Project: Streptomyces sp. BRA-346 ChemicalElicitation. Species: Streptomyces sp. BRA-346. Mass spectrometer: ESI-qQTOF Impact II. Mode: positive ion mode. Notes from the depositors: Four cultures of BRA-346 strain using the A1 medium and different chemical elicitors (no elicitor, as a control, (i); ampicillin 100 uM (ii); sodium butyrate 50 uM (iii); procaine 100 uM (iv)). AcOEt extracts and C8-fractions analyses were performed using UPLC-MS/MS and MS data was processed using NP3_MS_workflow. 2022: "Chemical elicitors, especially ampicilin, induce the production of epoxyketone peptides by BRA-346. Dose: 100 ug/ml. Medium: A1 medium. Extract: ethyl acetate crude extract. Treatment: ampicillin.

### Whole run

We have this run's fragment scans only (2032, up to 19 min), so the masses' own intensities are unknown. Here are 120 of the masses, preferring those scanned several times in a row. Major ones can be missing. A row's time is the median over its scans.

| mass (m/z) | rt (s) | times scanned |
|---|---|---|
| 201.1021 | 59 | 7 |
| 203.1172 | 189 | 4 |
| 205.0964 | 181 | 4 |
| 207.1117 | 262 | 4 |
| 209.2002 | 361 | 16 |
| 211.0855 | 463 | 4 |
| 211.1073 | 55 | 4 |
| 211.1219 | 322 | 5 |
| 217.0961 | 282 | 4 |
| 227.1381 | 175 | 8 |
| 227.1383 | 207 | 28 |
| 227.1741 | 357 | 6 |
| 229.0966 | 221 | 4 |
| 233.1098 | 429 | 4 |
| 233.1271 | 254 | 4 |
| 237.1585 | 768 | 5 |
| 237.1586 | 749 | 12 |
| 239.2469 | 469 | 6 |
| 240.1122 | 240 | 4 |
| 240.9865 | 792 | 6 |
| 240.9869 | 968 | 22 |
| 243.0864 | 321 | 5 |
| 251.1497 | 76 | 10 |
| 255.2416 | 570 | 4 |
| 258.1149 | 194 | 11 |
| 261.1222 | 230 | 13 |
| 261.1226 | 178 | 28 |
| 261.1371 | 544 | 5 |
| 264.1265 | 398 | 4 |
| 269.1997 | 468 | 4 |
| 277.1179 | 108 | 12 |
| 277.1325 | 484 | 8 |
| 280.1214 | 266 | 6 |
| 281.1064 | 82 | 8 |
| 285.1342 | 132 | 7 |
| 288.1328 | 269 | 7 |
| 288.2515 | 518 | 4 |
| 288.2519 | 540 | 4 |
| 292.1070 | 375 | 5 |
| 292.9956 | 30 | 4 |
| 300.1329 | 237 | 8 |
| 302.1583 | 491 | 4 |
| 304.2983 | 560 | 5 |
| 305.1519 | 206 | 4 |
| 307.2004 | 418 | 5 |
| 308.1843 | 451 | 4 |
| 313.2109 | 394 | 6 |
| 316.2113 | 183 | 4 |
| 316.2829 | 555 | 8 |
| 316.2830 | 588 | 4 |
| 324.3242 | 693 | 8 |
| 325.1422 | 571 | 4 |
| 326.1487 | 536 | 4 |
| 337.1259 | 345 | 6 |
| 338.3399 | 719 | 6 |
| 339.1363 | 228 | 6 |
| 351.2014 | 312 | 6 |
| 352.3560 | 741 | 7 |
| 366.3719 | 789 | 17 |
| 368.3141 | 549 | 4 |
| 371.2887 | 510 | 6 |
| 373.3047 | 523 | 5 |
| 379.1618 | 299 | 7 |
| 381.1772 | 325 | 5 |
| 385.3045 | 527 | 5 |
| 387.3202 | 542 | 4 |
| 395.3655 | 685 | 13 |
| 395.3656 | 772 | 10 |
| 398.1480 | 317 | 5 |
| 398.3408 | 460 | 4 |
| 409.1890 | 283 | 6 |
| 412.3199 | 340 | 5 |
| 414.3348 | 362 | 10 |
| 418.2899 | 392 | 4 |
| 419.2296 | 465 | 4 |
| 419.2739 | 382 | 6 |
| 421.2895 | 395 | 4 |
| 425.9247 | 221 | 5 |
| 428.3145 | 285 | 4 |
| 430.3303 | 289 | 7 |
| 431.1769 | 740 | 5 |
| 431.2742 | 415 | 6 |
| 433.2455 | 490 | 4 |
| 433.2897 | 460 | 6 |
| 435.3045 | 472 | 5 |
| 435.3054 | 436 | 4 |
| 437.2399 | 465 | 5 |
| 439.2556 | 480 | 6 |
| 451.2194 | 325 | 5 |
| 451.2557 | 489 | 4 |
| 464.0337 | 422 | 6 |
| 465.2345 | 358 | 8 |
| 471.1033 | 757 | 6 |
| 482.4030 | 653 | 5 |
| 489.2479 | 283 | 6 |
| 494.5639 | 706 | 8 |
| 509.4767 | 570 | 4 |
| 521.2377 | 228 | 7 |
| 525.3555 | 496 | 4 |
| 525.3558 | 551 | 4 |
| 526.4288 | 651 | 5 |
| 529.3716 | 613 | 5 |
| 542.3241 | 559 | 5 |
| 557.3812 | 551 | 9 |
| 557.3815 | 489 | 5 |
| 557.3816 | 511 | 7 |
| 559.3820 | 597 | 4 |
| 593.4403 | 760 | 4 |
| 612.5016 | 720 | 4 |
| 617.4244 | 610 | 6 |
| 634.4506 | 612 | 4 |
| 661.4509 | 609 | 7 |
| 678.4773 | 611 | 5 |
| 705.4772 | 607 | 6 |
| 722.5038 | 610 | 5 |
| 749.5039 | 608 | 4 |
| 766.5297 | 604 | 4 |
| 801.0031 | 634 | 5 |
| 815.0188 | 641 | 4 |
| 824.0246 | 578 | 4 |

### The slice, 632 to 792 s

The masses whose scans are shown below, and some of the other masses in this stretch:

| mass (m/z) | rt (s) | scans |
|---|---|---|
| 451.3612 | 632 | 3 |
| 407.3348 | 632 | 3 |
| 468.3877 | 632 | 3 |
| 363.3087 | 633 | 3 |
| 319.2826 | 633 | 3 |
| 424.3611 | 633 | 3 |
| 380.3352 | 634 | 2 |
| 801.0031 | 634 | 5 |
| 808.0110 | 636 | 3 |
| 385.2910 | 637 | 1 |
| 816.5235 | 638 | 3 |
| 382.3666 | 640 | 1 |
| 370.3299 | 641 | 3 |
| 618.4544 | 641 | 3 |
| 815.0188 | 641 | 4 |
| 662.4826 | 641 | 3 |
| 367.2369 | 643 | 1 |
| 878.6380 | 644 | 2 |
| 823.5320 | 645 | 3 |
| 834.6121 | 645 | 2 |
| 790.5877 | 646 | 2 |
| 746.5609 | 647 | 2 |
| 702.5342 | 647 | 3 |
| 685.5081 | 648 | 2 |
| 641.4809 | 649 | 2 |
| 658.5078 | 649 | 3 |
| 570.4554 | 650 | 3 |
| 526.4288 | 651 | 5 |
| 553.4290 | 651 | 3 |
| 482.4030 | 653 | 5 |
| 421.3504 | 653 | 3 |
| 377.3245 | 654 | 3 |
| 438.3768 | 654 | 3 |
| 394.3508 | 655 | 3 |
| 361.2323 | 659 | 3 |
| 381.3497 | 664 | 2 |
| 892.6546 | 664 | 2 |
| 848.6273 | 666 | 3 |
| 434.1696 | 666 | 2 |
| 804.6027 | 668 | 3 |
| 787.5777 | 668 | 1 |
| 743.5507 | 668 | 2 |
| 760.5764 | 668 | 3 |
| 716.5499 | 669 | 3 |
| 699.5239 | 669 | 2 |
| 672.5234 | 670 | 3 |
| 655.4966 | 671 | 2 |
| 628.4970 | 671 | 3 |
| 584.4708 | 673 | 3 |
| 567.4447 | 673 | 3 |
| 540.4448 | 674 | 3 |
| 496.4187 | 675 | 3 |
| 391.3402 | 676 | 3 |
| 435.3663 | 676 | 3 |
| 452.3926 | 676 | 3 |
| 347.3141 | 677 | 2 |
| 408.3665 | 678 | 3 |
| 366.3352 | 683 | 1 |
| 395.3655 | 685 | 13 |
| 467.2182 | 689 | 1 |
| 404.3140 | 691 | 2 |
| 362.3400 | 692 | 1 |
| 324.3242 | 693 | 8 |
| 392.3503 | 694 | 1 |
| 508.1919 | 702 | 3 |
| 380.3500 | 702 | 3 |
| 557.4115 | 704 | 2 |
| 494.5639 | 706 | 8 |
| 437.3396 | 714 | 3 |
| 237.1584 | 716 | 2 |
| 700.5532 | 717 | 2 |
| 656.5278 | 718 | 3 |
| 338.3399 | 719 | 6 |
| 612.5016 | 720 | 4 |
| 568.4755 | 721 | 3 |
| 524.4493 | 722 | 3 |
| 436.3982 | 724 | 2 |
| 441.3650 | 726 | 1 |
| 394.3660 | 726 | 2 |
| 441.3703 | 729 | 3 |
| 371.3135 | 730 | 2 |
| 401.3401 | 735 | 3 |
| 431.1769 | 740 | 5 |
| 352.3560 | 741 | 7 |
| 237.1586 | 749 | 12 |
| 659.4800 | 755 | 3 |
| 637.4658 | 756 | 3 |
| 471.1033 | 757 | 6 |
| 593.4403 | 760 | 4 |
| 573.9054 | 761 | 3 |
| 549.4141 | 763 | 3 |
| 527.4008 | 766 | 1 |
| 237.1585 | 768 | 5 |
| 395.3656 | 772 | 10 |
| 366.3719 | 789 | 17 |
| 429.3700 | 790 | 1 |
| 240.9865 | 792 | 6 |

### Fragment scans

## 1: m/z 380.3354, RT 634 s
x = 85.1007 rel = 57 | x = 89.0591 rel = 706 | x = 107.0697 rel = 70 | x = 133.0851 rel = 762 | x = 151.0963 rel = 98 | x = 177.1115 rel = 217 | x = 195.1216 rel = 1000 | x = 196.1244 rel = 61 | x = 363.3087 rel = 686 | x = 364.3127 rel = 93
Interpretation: Likely 3,6,9,12-Tetraoxatetracosan-1-ol, CCCCCCCCCCCCOCCOCCOCCOCCO or a close isomer (C20H42O5, [M+NH4]+). Confidence 0.82. Likely class: Organooxygen compounds.
Peak assignments:
85.1007 C6H13+
107.0697 C4H11O3+
151.0963 C6H15O4+
195.1216 C8H19O5+
363.3087 C20H43O5+ (loss of NH3)

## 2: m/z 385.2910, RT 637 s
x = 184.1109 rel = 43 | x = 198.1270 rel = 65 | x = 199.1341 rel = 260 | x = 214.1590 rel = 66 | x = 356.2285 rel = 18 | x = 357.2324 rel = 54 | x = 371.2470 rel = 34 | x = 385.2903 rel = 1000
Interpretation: Appears at about the same time as scan 1, and together they fit one molecule, C20H42O5, as [M+NH4]+ there and [M+Na]+ here. That would make the ion C20H42NaO5+.

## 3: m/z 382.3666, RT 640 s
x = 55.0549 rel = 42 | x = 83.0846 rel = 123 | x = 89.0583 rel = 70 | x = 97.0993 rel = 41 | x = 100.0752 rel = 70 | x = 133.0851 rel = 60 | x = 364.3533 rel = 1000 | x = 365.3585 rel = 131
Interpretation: Low-mass fragments fit 100.0752 C5H10NO+, 83.0846 C6H11+. Formula: undetermined. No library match.

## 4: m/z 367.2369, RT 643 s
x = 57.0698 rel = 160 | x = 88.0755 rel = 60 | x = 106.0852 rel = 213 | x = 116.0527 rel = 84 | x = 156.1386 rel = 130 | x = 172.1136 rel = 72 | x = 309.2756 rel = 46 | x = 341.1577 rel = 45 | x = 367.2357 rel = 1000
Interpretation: Low-mass fragments fit 106.0852 C4H12NO2+, 88.0755 C4H10NO+, 57.0698 C4H9+. Formula: undetermined. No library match.

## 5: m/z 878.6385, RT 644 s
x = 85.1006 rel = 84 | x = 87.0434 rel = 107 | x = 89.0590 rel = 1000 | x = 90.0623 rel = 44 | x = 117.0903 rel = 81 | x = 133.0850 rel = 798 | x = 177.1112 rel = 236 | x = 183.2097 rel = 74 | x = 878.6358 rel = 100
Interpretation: Best ion formula, uncertain: C43H92NO16+. Confidence 0.62.
Peak assignments:
85.1006 C6H13+
87.0434 C4H7O2+
89.0590 C4H9O2+
117.0903 C6H13O2+
133.0850 C6H13O3+
177.1112 C8H17O4+
183.2097 C13H27+
878.6358 C43H92NO16+ (precursor)
Chance of each structure for C43H88O16 [M+NH4]+:
0.34 CCCCCCCCCCCCCOCCOCCOCCOCCOCCOCCOCCOCCOCCOCCOCCOCCOCCOCCOCCO
0.66 something else

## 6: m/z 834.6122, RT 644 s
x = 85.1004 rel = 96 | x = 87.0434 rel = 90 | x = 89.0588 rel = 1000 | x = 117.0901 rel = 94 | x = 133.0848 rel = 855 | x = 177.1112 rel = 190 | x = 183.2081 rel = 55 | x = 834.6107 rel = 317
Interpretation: Tentatively CCCCCCCCCCCCCOCCOCCOCCOCCOCCOCCOCCOCCOCCOCCOCCOCCOCCOCCO or a related isomer (C41H84O15, [M+NH4]+). Confidence 0.51. Likely class: Organooxygen compounds.
Peak assignments:
85.1004 C6H13+
87.0434 C4H7O2+
89.0588 C4H9O2+
117.0901 C6H13O2+
133.0848 C6H13O3+
177.1112 C8H17O4+
834.6107 C41H88NO15+ (precursor)
Chance of each structure for C41H84O15 [M+NH4]+:
0.37 CCCCCCCCCCCCCOCCOCCOCCOCCOCCOCCOCCOCCOCCOCCOCCOCCOCCOCCO
0.05 CC(C)CCCCCCCCCCOCCOCCOCCOCCOCCOCCOCCOCCOCCOCCOCCOCCOCCOCCO
0.58 something else

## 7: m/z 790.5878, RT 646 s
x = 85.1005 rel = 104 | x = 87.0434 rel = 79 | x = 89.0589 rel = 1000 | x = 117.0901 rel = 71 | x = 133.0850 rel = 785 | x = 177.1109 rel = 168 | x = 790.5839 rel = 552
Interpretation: C39H84NO14+; most likely C39H80O14 as [M+NH4]+. No structure assigned. Confidence 0.83.
Peak assignments:
85.1005 C6H13+
87.0434 C4H7O2+
89.0589 C4H9O2+
117.0901 C6H13O2+
133.0850 C6H13O3+
177.1109 C8H17O4+
790.5839 C39H84NO14+ (precursor)
Chance of each structure for C39H80O14 [M+NH4]+:
0.45 CCCCCCCCCCCCCOCCOCCOCCOCCOCCOCCOCCOCCOCCOCCOCCOCCOCCO
0.05 CC(C)CCCCCCCCCCOCCOCCOCCOCCOCCOCCOCCOCCOCCOCCOCCOCCOCCO
0.50 something else

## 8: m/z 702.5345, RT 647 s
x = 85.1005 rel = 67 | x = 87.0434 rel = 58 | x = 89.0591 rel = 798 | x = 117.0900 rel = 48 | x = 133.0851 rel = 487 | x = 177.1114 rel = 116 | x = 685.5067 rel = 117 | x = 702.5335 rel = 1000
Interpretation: C35H76NO12+; most likely C35H72O12 as [M+NH4]+. No structure assigned. Confidence 0.79.
Peak assignments:
85.1005 C6H13+
87.0434 C4H7O2+
89.0591 C4H9O2+
117.0900 C6H13O2+
133.0851 C6H13O3+
177.1114 C8H17O4+
685.5067 C35H73O12+ (loss of NH3)
702.5335 C35H76NO12+ (precursor)
Chance of each structure for C35H72O12 [M+NH4]+:
0.47 CCCCCCCCCCCCCOCCOCCOCCOCCOCCOCCOCCOCCOCCOCCOCCO
0.04 CC(C)CCCCCCCCCCOCCOCCOCCOCCOCCOCCOCCOCCOCCOCCOCCO
0.49 something else

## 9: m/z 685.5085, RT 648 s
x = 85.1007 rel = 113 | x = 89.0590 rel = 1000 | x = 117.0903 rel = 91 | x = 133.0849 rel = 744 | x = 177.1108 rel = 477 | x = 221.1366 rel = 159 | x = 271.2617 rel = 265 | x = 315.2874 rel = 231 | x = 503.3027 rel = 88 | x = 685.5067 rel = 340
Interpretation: Comes out with scan 8, and the two masses fit one molecule, C35H72O12, as [M+NH4]+ there and [M+H]+ here. Tentatively CCCCCCCCCCCCCOCCOCCOCCOCCOCCOCCOCCOCCOCCOCCOCCO or a related isomer (C35H72O12, [M+H]+). Confidence 0.51. Likely class: Organooxygen compounds.
Peak assignments:
85.1007 C6H13+
89.0590 C4H9O2+
117.0903 C6H13O2+
133.0849 C6H13O3+
177.1108 C8H17O4+
221.1366 C10H21O5+
271.2617 C17H35O2+
315.2874 C19H39O3+
503.3027 C22H47O12+
685.5067 C35H73O12+ (precursor)
Chance of each structure for C35H72O12 [M+H]+:
0.37 CCCCCCCCCCCCCOCCOCCOCCOCCOCCOCCOCCOCCOCCOCCOCCO
0.04 CC(C)CCCCCCCCCCOCCOCCOCCOCCOCCOCCOCCOCCOCCOCCOCCO
0.59 something else

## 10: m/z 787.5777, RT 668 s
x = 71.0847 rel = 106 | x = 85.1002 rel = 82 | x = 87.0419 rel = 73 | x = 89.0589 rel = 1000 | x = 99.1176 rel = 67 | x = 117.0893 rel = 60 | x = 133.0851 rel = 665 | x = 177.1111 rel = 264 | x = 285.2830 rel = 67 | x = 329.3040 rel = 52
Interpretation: Tentatively CCCCCCCCCCCCCCOCCOCCOCCOCCOCCOCCOCCOCCOCCOCCOCCOCCOCCO or a related isomer (C40H82O14, [M+H]+). Confidence 0.52.
Peak assignments:
71.0847 C5H11+
85.1002 C6H13+
89.0589 C4H9O2+
133.0851 C6H13O3+
177.1111 C8H17O4+
329.3040 C20H41O3+
Chance of each structure for C40H82O14 [M+H]+:
0.41 CCCCCCCCCCCCCCOCCOCCOCCOCCOCCOCCOCCOCCOCCOCCOCCOCCOCCO
0.59 something else

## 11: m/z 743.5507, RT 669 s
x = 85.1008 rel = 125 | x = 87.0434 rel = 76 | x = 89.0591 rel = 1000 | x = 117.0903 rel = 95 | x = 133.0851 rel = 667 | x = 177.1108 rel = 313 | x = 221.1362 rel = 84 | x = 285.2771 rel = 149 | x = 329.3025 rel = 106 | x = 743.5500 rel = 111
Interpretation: Best ion formula, uncertain: C38H79O13+. Confidence 0.81. Likely class: Organooxygen compounds.
Peak assignments:
85.1008 C6H13+
87.0434 C4H7O2+
89.0591 C4H9O2+
117.0903 C6H13O2+
133.0851 C6H13O3+
177.1108 C8H17O4+
221.1362 C10H21O5+
285.2771 C18H37O2+
329.3025 C20H41O3+
743.5500 C38H79O13+ (precursor)

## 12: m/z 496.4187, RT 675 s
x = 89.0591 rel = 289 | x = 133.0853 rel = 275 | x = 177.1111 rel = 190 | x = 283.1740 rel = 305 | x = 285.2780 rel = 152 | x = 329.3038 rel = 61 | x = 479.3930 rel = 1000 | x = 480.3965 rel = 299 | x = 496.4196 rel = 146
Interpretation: Tentatively 3,6,9,12,15,18-Hexaoxadotriacontan-1-ol, CCCCCCCCCCCCCCOCCOCCOCCOCCOCCOCCO or a related isomer (C26H54O7, [M+NH4]+). Confidence 0.67. Likely class: Organooxygen compounds.
Peak assignments:
283.1740 C12H27O7+
479.3930 C26H55O7+ (loss of NH3)
496.4196 C26H58NO7+ (precursor)

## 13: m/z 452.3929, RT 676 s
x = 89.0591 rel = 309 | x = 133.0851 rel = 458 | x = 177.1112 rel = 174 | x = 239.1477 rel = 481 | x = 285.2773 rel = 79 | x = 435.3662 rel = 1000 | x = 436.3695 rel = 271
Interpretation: Tentatively CCCCCCCCCCCCCCOCCOCCOCCOCCOCCO or a related isomer (C24H50O6, [M+NH4]+). Confidence 0.66. Likely class: Organooxygen compounds.
Peak assignments:
239.1477 C10H23O6+
435.3662 C24H51O6+ (loss of NH3)

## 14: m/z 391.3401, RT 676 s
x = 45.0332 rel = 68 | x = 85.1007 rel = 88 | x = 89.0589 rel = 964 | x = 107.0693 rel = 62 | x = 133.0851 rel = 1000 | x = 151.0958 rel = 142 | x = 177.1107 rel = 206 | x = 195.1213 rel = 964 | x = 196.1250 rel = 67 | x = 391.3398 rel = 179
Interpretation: Composition C22H47O5+; not identified further. Confidence 1.00. Likely class: Organooxygen compounds.
Peak assignments:
45.0332 C2H5O+
85.1007 C6H13+
107.0693 C4H11O3+
151.0958 C6H15O4+
195.1213 C8H19O5+
391.3398 C22H47O5+ (precursor)

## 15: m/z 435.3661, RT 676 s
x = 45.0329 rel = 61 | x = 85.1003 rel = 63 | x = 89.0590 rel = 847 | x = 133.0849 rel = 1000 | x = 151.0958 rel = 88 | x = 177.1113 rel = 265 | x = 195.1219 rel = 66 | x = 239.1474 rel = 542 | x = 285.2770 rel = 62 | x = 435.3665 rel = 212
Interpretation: Appears at about the same time as scan 13, and the two masses fit one molecule, C24H50O6, as [M+NH4]+ there and [M+H]+ here. So this ion is probably C24H51O6+.
Peak assignments:
45.0329 C2H5O+
85.1003 C6H13+
151.0958 C6H15O4+
195.1219 C8H19O5+
239.1474 C10H23O6+
435.3665 C24H51O6+ (precursor)

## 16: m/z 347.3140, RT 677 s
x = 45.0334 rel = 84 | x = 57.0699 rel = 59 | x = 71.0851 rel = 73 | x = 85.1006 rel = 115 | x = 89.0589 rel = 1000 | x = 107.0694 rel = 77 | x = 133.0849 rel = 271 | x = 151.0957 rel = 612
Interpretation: Likely 2-[2-(2-tetradecoxyethoxy)ethoxy]ethanol, CCCCCCCCCCCCCCOCCOCCOCCO or a close isomer (C20H42O4, [M+H]+). Confidence 0.73. Likely class: Organooxygen compounds.
Peak assignments:
45.0334 C2H5O+
57.0699 C4H9+
71.0851 C5H11+
85.1006 C6H13+
107.0694 C4H11O3+
151.0957 C6H15O4+

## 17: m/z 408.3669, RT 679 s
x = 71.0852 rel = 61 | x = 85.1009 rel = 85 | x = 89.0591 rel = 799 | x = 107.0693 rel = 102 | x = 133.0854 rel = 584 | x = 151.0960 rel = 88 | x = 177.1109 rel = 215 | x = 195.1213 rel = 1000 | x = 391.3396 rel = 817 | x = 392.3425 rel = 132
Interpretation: Tentatively 2-[2-[2-(2-tetradecoxyethoxy)ethoxy]ethoxy]ethanol, CCCCCCCCCCCCCCOCCOCCOCCOCCO or a related isomer (C22H46O5, [M+NH4]+). Confidence 0.68. Likely class: Organooxygen compounds.
Peak assignments:
71.0852 C5H11+
85.1009 C6H13+
107.0693 C4H11O3+
151.0960 C6H15O4+
195.1213 C8H19O5+
391.3396 C22H47O5+ (loss of NH3)

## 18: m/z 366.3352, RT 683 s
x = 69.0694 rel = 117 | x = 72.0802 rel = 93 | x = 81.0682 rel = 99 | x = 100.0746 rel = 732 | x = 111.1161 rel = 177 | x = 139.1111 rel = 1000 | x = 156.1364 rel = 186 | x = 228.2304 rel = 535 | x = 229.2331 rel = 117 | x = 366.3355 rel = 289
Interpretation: Best ion formula, uncertain: C23H44NO2+. Confidence 0.90.
Peak assignments:
69.0694 C5H9+
72.0802 C4H10N+
100.0746 C5H10NO+
111.1161 C8H15+
139.1111 C9H15O+
228.2304 C14H30NO+
366.3355 C23H44NO2+ (precursor)

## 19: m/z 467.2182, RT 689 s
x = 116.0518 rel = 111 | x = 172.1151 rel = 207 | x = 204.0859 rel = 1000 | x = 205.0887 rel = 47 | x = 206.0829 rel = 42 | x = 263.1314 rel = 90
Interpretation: Candidate ion formulas, none certain: C23H35N2O6S+, score 0.11. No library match.

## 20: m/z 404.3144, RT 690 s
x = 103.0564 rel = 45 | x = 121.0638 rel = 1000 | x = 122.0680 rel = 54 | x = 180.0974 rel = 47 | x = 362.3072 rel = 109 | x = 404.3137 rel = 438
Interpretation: Composition C25H42NO3+; not identified further. Confidence 0.99.
Peak assignments:
121.0638 C8H9O+
404.3137 C25H42NO3+ (precursor)

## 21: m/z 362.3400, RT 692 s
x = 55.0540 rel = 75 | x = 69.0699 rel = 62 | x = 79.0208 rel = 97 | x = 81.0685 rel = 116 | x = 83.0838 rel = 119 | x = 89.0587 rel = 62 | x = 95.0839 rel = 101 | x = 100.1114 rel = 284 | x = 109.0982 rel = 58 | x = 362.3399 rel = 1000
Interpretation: Low-mass fragments fit 100.1114 C6H14N+, 89.0587 C4H9O2+, 69.0699 C5H9+, 55.0540 C4H7+. Possible markers: 89.0587 (polyethylene glycol unit). Formula: undetermined. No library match.

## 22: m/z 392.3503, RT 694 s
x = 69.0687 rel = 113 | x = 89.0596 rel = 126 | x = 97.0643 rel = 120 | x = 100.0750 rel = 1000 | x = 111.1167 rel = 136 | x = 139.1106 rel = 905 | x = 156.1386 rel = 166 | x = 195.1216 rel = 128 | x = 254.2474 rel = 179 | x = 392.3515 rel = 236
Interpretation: Best ion formula, uncertain: C25H46NO2+. Confidence 0.82.
Peak assignments:
69.0687 C5H9+
97.0643 C6H9O+
100.0750 C5H10NO+
111.1167 C8H15+
139.1106 C9H15O+
254.2474 C16H32NO+
392.3515 C25H46NO2+ (precursor)

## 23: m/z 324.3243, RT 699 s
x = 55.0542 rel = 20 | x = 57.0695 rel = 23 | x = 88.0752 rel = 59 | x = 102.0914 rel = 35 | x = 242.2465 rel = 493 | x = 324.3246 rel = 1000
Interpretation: C21H42NO+; most likely C21H41NO as [M+H]+. No structure assigned. Confidence 0.96.
Peak assignments:
55.0542 C4H7+
57.0695 C4H9+
88.0752 C4H10NO+
102.0914 C5H12NO+
242.2465 C15H32NO+ (loss of C6H10)
324.3246 C21H42NO+ (precursor)
Chance of each structure for C21H41NO [M+H]+:
0.23 CCCCCCCCCCCCCCC(=O)NC1CCCCC1 (in silico)
0.77 something else

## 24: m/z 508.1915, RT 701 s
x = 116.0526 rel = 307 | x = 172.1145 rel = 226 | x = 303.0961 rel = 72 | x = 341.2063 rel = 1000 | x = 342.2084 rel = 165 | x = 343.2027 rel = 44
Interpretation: Candidate ion formulas, none certain: C24H34N3O5S2+, score 0.09. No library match.

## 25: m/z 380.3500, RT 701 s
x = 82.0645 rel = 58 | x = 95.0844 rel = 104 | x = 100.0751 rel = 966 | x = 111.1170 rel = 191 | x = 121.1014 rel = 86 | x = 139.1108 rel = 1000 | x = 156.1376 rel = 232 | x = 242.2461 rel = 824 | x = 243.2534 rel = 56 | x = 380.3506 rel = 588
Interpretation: Best ion formula, uncertain: C24H46NO2+. Confidence 0.81.
Peak assignments:
82.0645 C5H8N+
95.0844 C7H11+
100.0751 C5H10NO+
111.1170 C8H15+
121.1014 C9H13+
139.1108 C9H15O+
156.1376 C9H18NO+
242.2461 C15H32NO+
380.3506 C24H46NO2+ (precursor)

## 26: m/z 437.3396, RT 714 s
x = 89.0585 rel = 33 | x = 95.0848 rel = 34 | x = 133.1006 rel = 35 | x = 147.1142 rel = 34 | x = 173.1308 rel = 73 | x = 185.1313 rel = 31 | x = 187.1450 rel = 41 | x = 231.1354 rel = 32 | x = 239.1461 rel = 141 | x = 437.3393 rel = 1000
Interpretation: Best ion formula, uncertain: C30H45O2+.

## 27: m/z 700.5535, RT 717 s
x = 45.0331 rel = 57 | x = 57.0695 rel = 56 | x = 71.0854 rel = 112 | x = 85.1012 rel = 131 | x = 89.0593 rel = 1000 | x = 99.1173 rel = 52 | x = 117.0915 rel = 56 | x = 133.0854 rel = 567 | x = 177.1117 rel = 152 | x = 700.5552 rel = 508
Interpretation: C36H78NO11+; most likely C36H74O11 as [M+NH4]+. No structure assigned. Confidence 0.95. Likely class: Organooxygen compounds.
Peak assignments:
45.0331 C2H5O+
57.0695 C4H9+
71.0854 C5H11+
85.1012 C6H13+
89.0593 C4H9O2+
99.1173 C7H15+
133.0854 C6H13O3+
177.1117 C8H17O4+
700.5552 C36H78NO11+ (precursor)
Chance of each structure for C36H74O11 [M+NH4]+:
0.50 CCCCCCCCCCCCCCCCOCCOCCOCCOCCOCCOCCOCCOCCOCCOCCO
0.50 something else

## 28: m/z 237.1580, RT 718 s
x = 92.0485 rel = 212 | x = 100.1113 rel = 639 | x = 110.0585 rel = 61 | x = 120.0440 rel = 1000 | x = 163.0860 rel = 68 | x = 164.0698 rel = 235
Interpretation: Likely Procaine, CCN(CC)CCOC(=O)c1ccc(N)cc1 (C13H20N2O2, [M+H]+). Confidence 0.89. Likely class: Benzene and substituted derivatives.
Peak assignments:
92.0485 C6H6N+
100.1113 C6H14N+
110.0585 C6H8NO+
120.0440 C7H6NO+ (piece *C(=O)c1ccc(N)cc1)
163.0860 C9H11N2O+ (loss of C4H10O)
164.0698 C9H10NO2+ (piece *CCOC(=O)c1ccc(N)cc1)
Chance of each structure for C13H20N2O2 [M+H]+:
0.89 Procaine, CCN(CC)CCOC(=O)c1ccc(N)cc1
0.04 Metabutethamine, CC(C)CNCCOC(=O)c1cccc(N)c1
0.07 something else

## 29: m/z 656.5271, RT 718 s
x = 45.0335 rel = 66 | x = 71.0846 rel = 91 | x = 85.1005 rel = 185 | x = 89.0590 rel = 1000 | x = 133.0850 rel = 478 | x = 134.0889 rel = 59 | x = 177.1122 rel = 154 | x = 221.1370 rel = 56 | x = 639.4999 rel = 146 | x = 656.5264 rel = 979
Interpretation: Tentatively CCCCCCCCCCCCCCCCOCCOCCOCCOCCOCCOCCOCCOCCOCCO or a related isomer (C34H70O10, [M+NH4]+). Confidence 0.65. Likely class: Organooxygen compounds.
Peak assignments:
45.0335 C2H5O+
71.0846 C5H11+
85.1005 C6H13+
639.4999 C34H71O10+ (loss of NH3)
656.5264 C34H74NO10+ (precursor)

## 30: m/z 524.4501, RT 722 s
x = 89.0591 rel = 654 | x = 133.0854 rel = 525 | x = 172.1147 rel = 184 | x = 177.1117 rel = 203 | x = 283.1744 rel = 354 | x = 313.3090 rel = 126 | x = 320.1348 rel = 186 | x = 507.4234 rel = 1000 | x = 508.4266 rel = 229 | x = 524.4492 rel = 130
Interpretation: C28H62NO7+; most likely C28H58O7 as [M+NH4]+. No structure assigned. Confidence 0.99.
Peak assignments:
283.1744 C12H27O7+
507.4234 C28H59O7+ (loss of NH3)
524.4492 C28H62NO7+ (precursor)
Chance of each structure for C28H58O7 [M+NH4]+:
0.47 CCCCCCCCCCCCCCCCOCCOCCOCCOCCOCCOCCO
0.53 something else

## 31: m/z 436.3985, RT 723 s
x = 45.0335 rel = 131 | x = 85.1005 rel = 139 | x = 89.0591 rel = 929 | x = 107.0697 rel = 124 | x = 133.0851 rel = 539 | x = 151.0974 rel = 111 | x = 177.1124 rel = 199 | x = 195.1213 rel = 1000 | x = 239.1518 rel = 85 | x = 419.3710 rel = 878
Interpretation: Likely 2-[2-[2-(2-hexadecoxyethoxy)ethoxy]ethoxy]ethanol, CCCCCCCCCCCCCCCCOCCOCCOCCOCCO or a close isomer (C24H50O5, [M+NH4]+). Confidence 0.71. Likely class: Organooxygen compounds.
Peak assignments:
45.0335 C2H5O+
85.1005 C6H13+
107.0697 C4H11O3+
195.1213 C8H19O5+
419.3710 C24H51O5+ (loss of NH3)

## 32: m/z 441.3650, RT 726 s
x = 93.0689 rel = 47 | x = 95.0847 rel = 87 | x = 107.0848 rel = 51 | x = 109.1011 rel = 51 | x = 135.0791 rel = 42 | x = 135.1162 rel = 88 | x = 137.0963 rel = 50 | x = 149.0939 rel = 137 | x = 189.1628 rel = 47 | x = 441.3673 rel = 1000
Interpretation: Low-mass fragments fit 135.1162 C10H15+, 109.1011 C8H13+, 107.0848 C8H11+, 95.0847 C7H11+, 93.0689 C7H9+. Formula: undetermined. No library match.

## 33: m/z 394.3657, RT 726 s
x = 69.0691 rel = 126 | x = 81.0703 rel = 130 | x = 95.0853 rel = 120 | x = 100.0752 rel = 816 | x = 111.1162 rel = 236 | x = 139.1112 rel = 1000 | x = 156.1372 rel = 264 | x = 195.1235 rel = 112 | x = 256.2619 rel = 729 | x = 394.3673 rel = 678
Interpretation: Composition C25H48NO2+; not identified further. Confidence 0.94.
Peak assignments:
69.0691 C5H9+
81.0703 C6H9+
95.0853 C7H11+
100.0752 C5H10NO+
111.1162 C8H15+
139.1112 C9H15O+
156.1372 C9H18NO+
256.2619 C16H34NO+
394.3673 C25H48NO2+ (precursor)

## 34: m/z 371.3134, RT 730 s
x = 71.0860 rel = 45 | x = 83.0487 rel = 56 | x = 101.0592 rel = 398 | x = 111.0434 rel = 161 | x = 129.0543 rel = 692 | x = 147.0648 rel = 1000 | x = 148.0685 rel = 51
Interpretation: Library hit: Di(2-ethylhexyl) adipate; C22H42O4; [M+H]+; CCCCC(CC)COC(=O)CCCCC(=O)OCC(CC)CCCC. Class: Lipids and lipid-like molecules / Fatty Acyls.
Peak assignments:
71.0860 C5H11+
101.0592 C5H9O2+
111.0434 C6H7O2+
129.0543 C6H9O3+
147.0648 C6H11O4+

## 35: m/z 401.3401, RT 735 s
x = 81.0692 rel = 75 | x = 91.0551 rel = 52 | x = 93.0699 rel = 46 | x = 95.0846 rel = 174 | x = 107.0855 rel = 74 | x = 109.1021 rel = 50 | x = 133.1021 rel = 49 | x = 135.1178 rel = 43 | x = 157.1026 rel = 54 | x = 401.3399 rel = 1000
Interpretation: C27H45O2+; most likely C27H44O2 as [M+H]+. No structure assigned. Confidence 0.90.
Peak assignments:
81.0692 C6H9+
93.0699 C7H9+
95.0846 C7H11+
107.0855 C8H11+
401.3399 C27H45O2+ (precursor)
Chance of each structure for C27H44O2 [M+H]+:
0.44 alfacalcidol, C=C1C(=CC=C2CCCC3(C)C2CCC3C(C)CCCC(C)C)CC(O)CC1O
0.09 3beta-hydroxy-5-cholesten-26-al, CC(C=O)CCCC(C)C1CCC2C3CC=C4CC(O)CCC4(C)C3CCC12C
0.08 7-Oxocholesterol, CC(C)CCCC(C)C1CCC2C3C(=O)C=C4CC(O)CCC4(C)C3CCC12C
0.07 CC(CCCC1(C)CO1)C1CCC2C3CC=C4CC(O)CCC4(C)C3CCC12C
0.04 Calcidiol, C=C1CCC(O)CC1=CC=C1CCCC2(C)C1CCC2C(C)CCCC(C)(C)O
0.28 something else

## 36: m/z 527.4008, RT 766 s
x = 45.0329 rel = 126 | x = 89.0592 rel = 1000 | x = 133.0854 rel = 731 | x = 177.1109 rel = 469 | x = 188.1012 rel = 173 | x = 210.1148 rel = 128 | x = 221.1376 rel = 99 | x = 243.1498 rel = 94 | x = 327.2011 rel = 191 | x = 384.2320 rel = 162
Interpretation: Low-mass fragments fit 133.0854 C6H13O3+, 89.0592 C4H9O2+, 45.0329 C2H5O+. Possible markers: 133.0854 (polyethylene glycol unit), 89.0592 (polyethylene glycol unit). Formula: undetermined. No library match.

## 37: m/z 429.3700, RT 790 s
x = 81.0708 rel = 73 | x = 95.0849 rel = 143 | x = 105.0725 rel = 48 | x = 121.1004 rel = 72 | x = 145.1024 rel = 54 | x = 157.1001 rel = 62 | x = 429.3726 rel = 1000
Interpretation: Composition C29H49O2+; not identified further. Confidence 0.93.
Peak assignments:
95.0849 C7H11+
121.1004 C9H13+
157.1001 C12H13+
429.3726 C29H49O2+ (precursor)

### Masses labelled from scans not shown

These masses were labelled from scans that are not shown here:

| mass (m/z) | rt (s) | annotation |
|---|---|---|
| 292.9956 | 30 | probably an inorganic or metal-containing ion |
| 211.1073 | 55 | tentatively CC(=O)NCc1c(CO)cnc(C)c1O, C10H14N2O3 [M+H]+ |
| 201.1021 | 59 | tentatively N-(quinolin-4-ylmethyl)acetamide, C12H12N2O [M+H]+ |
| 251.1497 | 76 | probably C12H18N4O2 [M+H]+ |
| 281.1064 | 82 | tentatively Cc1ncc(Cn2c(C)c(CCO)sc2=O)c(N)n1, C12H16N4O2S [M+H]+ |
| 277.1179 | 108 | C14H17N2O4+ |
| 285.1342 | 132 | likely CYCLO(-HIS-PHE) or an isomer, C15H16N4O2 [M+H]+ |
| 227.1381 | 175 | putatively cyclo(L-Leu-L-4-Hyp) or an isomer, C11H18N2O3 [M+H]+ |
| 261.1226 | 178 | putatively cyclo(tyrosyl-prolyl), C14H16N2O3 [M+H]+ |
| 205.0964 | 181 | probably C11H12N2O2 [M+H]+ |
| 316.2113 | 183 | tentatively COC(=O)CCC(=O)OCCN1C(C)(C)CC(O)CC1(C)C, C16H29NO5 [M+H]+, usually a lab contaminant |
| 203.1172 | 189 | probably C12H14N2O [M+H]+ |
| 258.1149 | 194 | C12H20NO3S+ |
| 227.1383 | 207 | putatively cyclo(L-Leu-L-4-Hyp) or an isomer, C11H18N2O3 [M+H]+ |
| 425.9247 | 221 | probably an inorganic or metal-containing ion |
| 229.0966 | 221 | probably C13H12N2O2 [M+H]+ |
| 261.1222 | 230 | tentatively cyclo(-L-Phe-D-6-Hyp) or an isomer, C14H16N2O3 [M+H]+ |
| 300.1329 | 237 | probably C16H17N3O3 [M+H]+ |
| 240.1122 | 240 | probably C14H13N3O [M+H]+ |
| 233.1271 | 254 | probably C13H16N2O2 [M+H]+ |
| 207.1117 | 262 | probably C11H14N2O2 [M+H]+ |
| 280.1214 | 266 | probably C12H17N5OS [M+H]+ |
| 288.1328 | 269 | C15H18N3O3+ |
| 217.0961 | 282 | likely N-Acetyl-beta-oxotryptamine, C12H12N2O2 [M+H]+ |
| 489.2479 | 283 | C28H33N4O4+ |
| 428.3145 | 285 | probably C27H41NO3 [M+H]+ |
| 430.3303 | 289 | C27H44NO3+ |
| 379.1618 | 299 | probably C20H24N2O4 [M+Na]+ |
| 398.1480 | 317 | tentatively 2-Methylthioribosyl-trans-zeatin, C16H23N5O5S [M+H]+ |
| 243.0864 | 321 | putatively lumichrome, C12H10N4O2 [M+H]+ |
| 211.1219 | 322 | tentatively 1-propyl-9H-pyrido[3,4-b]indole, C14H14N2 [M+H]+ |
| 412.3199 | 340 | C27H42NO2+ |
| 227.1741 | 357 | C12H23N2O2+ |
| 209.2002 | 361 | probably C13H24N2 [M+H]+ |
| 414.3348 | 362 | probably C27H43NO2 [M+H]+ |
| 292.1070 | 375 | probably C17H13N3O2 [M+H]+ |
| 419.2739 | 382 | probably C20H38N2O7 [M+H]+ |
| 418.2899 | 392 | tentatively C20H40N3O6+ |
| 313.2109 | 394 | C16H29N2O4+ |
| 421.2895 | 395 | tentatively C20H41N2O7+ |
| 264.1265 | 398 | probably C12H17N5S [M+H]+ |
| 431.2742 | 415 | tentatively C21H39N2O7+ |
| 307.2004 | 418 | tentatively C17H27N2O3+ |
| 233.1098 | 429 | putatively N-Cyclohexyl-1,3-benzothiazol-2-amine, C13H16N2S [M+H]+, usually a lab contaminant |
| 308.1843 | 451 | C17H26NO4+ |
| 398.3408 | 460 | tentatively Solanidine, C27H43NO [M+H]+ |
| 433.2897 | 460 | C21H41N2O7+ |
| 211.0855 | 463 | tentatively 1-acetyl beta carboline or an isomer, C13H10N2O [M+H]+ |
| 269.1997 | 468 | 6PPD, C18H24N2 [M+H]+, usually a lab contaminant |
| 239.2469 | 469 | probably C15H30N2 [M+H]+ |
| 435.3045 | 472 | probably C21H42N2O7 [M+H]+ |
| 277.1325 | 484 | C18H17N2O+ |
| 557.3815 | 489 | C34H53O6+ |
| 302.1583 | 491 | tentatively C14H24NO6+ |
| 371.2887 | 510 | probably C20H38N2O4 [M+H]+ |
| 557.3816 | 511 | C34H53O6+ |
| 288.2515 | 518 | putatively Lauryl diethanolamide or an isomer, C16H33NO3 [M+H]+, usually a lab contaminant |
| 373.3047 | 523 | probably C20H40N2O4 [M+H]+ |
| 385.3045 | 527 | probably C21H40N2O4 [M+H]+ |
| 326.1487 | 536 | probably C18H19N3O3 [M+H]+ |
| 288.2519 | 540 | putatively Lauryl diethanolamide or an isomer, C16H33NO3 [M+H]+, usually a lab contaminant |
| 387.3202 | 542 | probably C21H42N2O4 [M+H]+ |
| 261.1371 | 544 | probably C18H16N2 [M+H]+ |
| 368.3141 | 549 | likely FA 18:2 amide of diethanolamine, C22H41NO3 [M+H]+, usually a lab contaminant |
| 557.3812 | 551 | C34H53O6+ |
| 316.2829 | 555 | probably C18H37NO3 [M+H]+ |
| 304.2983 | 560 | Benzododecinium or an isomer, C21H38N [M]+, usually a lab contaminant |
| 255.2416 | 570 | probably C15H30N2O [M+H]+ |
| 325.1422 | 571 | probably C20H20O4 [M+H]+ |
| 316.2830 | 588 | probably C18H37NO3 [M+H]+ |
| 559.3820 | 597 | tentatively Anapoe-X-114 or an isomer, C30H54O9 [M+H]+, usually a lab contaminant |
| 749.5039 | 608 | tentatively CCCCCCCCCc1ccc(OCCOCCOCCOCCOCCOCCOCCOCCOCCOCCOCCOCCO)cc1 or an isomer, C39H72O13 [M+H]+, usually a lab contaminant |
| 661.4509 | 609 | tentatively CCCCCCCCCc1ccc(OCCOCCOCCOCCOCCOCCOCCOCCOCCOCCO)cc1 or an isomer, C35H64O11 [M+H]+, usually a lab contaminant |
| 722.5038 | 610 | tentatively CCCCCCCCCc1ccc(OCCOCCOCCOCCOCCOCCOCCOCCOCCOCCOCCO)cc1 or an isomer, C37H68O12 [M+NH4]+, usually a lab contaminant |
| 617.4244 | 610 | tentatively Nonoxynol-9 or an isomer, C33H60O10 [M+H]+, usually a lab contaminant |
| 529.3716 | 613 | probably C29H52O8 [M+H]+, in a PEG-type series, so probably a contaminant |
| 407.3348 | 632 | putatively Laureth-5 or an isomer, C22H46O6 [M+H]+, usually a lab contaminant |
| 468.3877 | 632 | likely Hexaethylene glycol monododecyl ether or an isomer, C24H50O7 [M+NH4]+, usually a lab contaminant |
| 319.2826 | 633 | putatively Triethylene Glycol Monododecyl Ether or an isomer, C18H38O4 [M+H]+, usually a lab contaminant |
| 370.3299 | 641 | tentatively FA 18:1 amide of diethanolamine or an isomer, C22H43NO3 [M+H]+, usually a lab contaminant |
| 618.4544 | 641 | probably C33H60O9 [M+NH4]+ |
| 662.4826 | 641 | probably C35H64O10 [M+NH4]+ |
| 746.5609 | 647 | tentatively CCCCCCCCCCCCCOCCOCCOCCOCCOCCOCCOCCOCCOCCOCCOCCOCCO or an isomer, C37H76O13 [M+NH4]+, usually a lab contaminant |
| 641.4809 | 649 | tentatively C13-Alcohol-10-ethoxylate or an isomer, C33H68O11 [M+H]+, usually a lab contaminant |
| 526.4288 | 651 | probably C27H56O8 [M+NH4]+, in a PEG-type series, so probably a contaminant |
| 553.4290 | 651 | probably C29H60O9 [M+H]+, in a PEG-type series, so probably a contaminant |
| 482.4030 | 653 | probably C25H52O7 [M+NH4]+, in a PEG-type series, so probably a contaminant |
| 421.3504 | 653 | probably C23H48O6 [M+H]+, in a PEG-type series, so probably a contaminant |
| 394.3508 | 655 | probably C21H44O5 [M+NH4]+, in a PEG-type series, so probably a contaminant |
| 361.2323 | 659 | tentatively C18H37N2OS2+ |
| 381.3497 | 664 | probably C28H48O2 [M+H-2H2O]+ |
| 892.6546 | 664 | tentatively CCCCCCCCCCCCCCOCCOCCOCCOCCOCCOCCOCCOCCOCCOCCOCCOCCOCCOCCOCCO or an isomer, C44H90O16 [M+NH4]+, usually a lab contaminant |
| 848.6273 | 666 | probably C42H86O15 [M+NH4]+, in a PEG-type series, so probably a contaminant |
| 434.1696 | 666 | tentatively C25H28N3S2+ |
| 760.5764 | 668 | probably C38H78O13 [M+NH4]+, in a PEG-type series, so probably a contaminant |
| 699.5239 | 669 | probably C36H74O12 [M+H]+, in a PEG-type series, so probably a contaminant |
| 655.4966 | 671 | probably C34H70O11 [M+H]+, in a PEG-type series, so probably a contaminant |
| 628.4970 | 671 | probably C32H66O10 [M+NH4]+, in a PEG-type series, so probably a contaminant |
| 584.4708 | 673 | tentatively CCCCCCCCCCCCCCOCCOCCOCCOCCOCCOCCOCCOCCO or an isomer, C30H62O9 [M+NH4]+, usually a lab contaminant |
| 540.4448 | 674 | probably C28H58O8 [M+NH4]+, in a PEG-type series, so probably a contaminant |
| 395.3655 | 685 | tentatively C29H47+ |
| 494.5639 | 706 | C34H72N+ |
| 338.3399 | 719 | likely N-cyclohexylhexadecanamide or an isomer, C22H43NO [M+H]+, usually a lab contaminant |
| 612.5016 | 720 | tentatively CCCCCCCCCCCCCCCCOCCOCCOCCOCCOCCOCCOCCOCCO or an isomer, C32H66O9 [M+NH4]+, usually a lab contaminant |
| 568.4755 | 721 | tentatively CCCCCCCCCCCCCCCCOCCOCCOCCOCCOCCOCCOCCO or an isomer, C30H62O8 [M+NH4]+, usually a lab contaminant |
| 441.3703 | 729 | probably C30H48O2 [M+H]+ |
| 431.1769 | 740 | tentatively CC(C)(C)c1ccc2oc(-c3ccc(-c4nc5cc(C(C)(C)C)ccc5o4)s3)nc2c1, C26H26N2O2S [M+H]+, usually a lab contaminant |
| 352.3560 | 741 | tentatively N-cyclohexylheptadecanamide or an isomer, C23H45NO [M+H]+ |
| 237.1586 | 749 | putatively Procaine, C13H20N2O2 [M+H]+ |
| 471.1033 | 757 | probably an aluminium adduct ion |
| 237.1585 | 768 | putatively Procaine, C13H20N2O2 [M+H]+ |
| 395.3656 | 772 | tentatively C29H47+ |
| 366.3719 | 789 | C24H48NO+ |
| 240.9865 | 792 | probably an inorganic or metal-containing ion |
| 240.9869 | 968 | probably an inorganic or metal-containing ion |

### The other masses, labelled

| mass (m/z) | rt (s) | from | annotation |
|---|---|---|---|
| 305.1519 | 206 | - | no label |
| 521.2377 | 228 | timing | probably [2M+H]+ of the molecule that gives 261.1222 (tentatively cyclo(-L-Phe-D-6-Hyp) or an isomer) |
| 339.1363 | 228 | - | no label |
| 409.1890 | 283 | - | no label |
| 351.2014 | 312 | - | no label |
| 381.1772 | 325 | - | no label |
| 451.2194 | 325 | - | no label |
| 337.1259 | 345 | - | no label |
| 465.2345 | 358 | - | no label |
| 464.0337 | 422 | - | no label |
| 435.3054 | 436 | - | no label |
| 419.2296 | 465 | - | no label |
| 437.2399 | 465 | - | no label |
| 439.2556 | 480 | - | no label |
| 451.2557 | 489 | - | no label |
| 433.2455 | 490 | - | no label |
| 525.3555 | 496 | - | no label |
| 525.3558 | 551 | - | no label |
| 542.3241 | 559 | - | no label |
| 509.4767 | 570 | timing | probably [2M+H]+ of the molecule that gives 255.2416 (C15H30N2O) |
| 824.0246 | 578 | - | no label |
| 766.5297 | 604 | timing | probably [M+NH4]+ of the molecule that gives 749.5039 (C39H72O13), usually a lab contaminant |
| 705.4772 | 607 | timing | probably [M+H]+ of the molecule that gives 722.5038 (C37H68O12), usually a lab contaminant |
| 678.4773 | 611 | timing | probably [M+NH4]+ of the molecule that gives 661.4509 (C35H64O11), usually a lab contaminant |
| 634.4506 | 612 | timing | probably [M+NH4]+ of the molecule that gives 617.4244 (tentatively Nonoxynol-9 or an isomer), usually a lab contaminant |
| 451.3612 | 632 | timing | probably [M+H]+ of the molecule that gives 468.3877 (likely Hexaethylene glycol monododecyl ether or an isomer), usually a lab contaminant |
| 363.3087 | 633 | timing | probably [M+H]+ of the molecule that gives 380.3352 (likely 3,6,9,12-Tetraoxatetracosan-1-ol or an isomer), usually a lab contaminant |
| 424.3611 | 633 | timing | probably [M+NH4]+ of the molecule that gives 407.3348 (putatively Laureth-5 or an isomer), usually a lab contaminant |
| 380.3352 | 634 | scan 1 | likely 3,6,9,12-Tetraoxatetracosan-1-ol or an isomer, C20H42O5 [M+NH4]+, usually a lab contaminant |
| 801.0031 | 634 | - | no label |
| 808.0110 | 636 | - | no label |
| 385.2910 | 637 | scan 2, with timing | probably [M+Na]+ of the molecule that gives 380.3352 (likely 3,6,9,12-Tetraoxatetracosan-1-ol or an isomer), usually a lab contaminant |
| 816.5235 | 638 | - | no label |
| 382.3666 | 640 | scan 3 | no label |
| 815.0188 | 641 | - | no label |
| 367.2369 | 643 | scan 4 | no label |
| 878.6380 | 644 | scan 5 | tentatively C43H92NO16+ |
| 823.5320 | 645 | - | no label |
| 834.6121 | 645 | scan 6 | tentatively CCCCCCCCCCCCCOCCOCCOCCOCCOCCOCCOCCOCCOCCOCCOCCOCCOCCOCCO or an isomer, C41H84O15 [M+NH4]+, usually a lab contaminant |
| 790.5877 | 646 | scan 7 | probably C39H80O14 [M+NH4]+ |
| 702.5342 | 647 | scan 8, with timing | probably [M+NH4]+ of the molecule that gives 685.5081 (C35H72O12), usually a lab contaminant |
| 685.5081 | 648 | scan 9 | tentatively CCCCCCCCCCCCCOCCOCCOCCOCCOCCOCCOCCOCCOCCOCCOCCO or an isomer, C35H72O12 [M+H]+, usually a lab contaminant |
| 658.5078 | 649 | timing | probably [M+NH4]+ of the molecule that gives 641.4809 (tentatively C13-Alcohol-10-ethoxylate or an isomer), usually a lab contaminant |
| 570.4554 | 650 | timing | probably [M+NH4]+ of the molecule that gives 553.4290 (C29H60O9), in a PEG-type series, so probably a contaminant |
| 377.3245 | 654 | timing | probably [M+H]+ of the molecule that gives 394.3508 (C21H44O5), in a PEG-type series, so probably a contaminant |
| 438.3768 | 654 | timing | probably [M+NH4]+ of the molecule that gives 421.3504 (C23H48O6), in a PEG-type series, so probably a contaminant |
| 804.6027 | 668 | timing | probably [M+NH4]+ of the molecule that gives 787.5777 (C40H82O14), usually a lab contaminant |
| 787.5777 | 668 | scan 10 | tentatively CCCCCCCCCCCCCCOCCOCCOCCOCCOCCOCCOCCOCCOCCOCCOCCOCCOCCO or an isomer, C40H82O14 [M+H]+, usually a lab contaminant |
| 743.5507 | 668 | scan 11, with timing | probably [M+H]+ of the molecule that gives 760.5764 (C38H78O13), in a PEG-type series, so probably a contaminant |
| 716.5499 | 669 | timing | probably [M+NH4]+ of the molecule that gives 699.5239 (C36H74O12), in a PEG-type series, so probably a contaminant |
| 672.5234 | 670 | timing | probably [M+NH4]+ of the molecule that gives 655.4966 (C34H70O11), in a PEG-type series, so probably a contaminant |
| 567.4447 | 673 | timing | probably [M+H]+ of the molecule that gives 584.4708 (tentatively CCCCCCCCCCCCCCOCCOCCOCCOCCOCCOCCOCCOCCO or an isomer), usually a lab contaminant |
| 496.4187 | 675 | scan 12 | tentatively 3,6,9,12,15,18-Hexaoxadotriacontan-1-ol or an isomer, C26H54O7 [M+NH4]+, usually a lab contaminant |
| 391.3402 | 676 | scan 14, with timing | probably [M+H]+ of the molecule that gives 408.3665 (C22H46O5), usually a lab contaminant |
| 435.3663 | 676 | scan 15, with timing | probably [M+H]+ of the molecule that gives 452.3926 (tentatively CCCCCCCCCCCCCCOCCOCCOCCOCCOCCO or an isomer), usually a lab contaminant |
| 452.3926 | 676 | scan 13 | tentatively CCCCCCCCCCCCCCOCCOCCOCCOCCOCCO or an isomer, C24H50O6 [M+NH4]+, usually a lab contaminant |
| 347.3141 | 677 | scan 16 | likely 2-[2-(2-tetradecoxyethoxy)ethoxy]ethanol or an isomer, C20H42O4 [M+H]+, usually a lab contaminant |
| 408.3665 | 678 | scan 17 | tentatively 2-[2-[2-(2-tetradecoxyethoxy)ethoxy]ethoxy]ethanol or an isomer, C22H46O5 [M+NH4]+, usually a lab contaminant |
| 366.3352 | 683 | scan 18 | tentatively C23H44NO2+ |
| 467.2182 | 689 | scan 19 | no label |
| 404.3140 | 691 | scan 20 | C25H42NO3+ |
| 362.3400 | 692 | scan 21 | no label |
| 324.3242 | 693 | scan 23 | probably C21H41NO [M+H]+ |
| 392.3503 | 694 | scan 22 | tentatively C25H46NO2+ |
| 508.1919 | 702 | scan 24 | no label |
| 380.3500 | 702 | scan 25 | tentatively C24H46NO2+ |
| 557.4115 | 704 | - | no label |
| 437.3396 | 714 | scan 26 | tentatively C30H45O2+ |
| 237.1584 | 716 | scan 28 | likely Procaine, C13H20N2O2 [M+H]+ |
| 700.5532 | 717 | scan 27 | probably C36H74O11 [M+NH4]+, in a PEG-type series, so probably a contaminant |
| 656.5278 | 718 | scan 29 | tentatively CCCCCCCCCCCCCCCCOCCOCCOCCOCCOCCOCCOCCOCCOCCO or an isomer, C34H70O10 [M+NH4]+, usually a lab contaminant |
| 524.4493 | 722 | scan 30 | probably C28H58O7 [M+NH4]+, in a PEG-type series, so probably a contaminant |
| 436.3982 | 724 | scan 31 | likely 2-[2-[2-(2-hexadecoxyethoxy)ethoxy]ethoxy]ethanol or an isomer, C24H50O5 [M+NH4]+, usually a lab contaminant |
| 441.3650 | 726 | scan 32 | no label |
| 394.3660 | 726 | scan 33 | C25H48NO2+ |
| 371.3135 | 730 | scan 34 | putatively Di(2-ethylhexyl) adipate, C22H42O4 [M+H]+, usually a lab contaminant |
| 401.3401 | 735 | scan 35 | probably C27H44O2 [M+H]+ |
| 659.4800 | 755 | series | likely a PEG-type polymer or detergent, in a series with steps of C2H4O |
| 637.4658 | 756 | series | likely a PEG-type polymer or detergent, in a series with steps of C2H4O |
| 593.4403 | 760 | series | likely a PEG-type polymer or detergent, in a series with steps of C2H4O |
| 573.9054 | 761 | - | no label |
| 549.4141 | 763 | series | likely a PEG-type polymer or detergent, in a series with steps of C2H4O |
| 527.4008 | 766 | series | likely a PEG-type polymer or detergent, in a series with steps of C2H4O |
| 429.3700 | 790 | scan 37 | C29H49O2+ |

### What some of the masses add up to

- At 230 s, 2 masses probably come from one molecule, tentatively cyclo(-L-Phe-D-6-Hyp) or an isomer (C14H16N2O3): 261.1222 [M+H]+ and 521.2377 [2M+H]+.
- At 570 s, 2 masses probably come from one molecule, C15H30N2O: 255.2416 [M+H]+ and 509.4767 [2M+H]+.
- At 608 s, 2 masses probably come from one molecule, tentatively CCCCCCCCCc1ccc(OCCOCCOCCOCCOCCOCCOCCOCCOCCOCCOCCOCCO)cc1 or an isomer (C39H72O13), usually a lab contaminant: 749.5039 [M+H]+ and 766.5297 [M+NH4]+.
- At 609 s, 2 masses probably come from one molecule, tentatively CCCCCCCCCc1ccc(OCCOCCOCCOCCOCCOCCOCCOCCOCCOCCO)cc1 or an isomer (C35H64O11), usually a lab contaminant: 661.4509 [M+H]+ and 678.4773 [M+NH4]+.
- At 610 s, 2 masses probably come from one molecule, tentatively CCCCCCCCCc1ccc(OCCOCCOCCOCCOCCOCCOCCOCCOCCOCCOCCO)cc1 or an isomer (C37H68O12), usually a lab contaminant: 722.5038 [M+NH4]+ and 705.4772 [M+H]+.
- At 610 s, 2 masses probably come from one molecule, tentatively Nonoxynol-9 or an isomer (C33H60O10), usually a lab contaminant: 617.4244 [M+H]+ and 634.4506 [M+NH4]+.
- At 632 s, 2 masses probably come from one molecule, putatively Laureth-5 or an isomer (C22H46O6), usually a lab contaminant: 407.3348 [M+H]+ and 424.3611 [M+NH4]+.
- At 632 s, 2 masses probably come from one molecule, likely Hexaethylene glycol monododecyl ether or an isomer (C24H50O7), usually a lab contaminant: 468.3877 [M+NH4]+ and 451.3612 [M+H]+.
- At 634 s, 3 masses probably come from one molecule, likely 3,6,9,12-Tetraoxatetracosan-1-ol or an isomer (C20H42O5), usually a lab contaminant: 380.3352 [M+NH4]+, 363.3087 [M+H]+ and 385.2910 [M+Na]+.
- At 648 s, 2 masses probably come from one molecule, tentatively CCCCCCCCCCCCCOCCOCCOCCOCCOCCOCCOCCOCCOCCOCCOCCO or an isomer (C35H72O12), usually a lab contaminant: 685.5081 [M+H]+ and 702.5342 [M+NH4]+.
- At 649 s, 2 masses probably come from one molecule, tentatively C13-Alcohol-10-ethoxylate or an isomer (C33H68O11), usually a lab contaminant: 641.4809 [M+H]+ and 658.5078 [M+NH4]+.
- At 651 s, 2 masses probably come from one molecule, C29H60O9, in a PEG-type series, so probably a contaminant: 553.4290 [M+H]+ and 570.4554 [M+NH4]+.
- At 653 s, 2 masses probably come from one molecule, C23H48O6, in a PEG-type series, so probably a contaminant: 421.3504 [M+H]+ and 438.3768 [M+NH4]+.
- At 655 s, 2 masses probably come from one molecule, C21H44O5, in a PEG-type series, so probably a contaminant: 394.3508 [M+NH4]+ and 377.3245 [M+H]+.
- At 668 s, 2 masses probably come from one molecule, tentatively CCCCCCCCCCCCCCOCCOCCOCCOCCOCCOCCOCCOCCOCCOCCOCCOCCOCCO or an isomer (C40H82O14), usually a lab contaminant: 787.5777 [M+H]+ and 804.6027 [M+NH4]+.
- At 668 s, 2 masses probably come from one molecule, C38H78O13, in a PEG-type series, so probably a contaminant: 760.5764 [M+NH4]+ and 743.5507 [M+H]+.
- At 669 s, 2 masses probably come from one molecule, C36H74O12, in a PEG-type series, so probably a contaminant: 699.5239 [M+H]+ and 716.5499 [M+NH4]+.
- At 671 s, 2 masses probably come from one molecule, C34H70O11, in a PEG-type series, so probably a contaminant: 655.4966 [M+H]+ and 672.5234 [M+NH4]+.
- At 673 s, 2 masses probably come from one molecule, tentatively CCCCCCCCCCCCCCOCCOCCOCCOCCOCCOCCOCCOCCO or an isomer (C30H62O9), usually a lab contaminant: 584.4708 [M+NH4]+ and 567.4447 [M+H]+.
- At 676 s, 2 masses probably come from one molecule, tentatively CCCCCCCCCCCCCCOCCOCCOCCOCCOCCO or an isomer (C24H50O6), usually a lab contaminant: 452.3926 [M+NH4]+ and 435.3663 [M+H]+.
- At 678 s, 2 masses probably come from one molecule, tentatively 2-[2-[2-(2-tetradecoxyethoxy)ethoxy]ethoxy]ethanol or an isomer (C22H46O5), usually a lab contaminant: 408.3665 [M+NH4]+ and 391.3402 [M+H]+.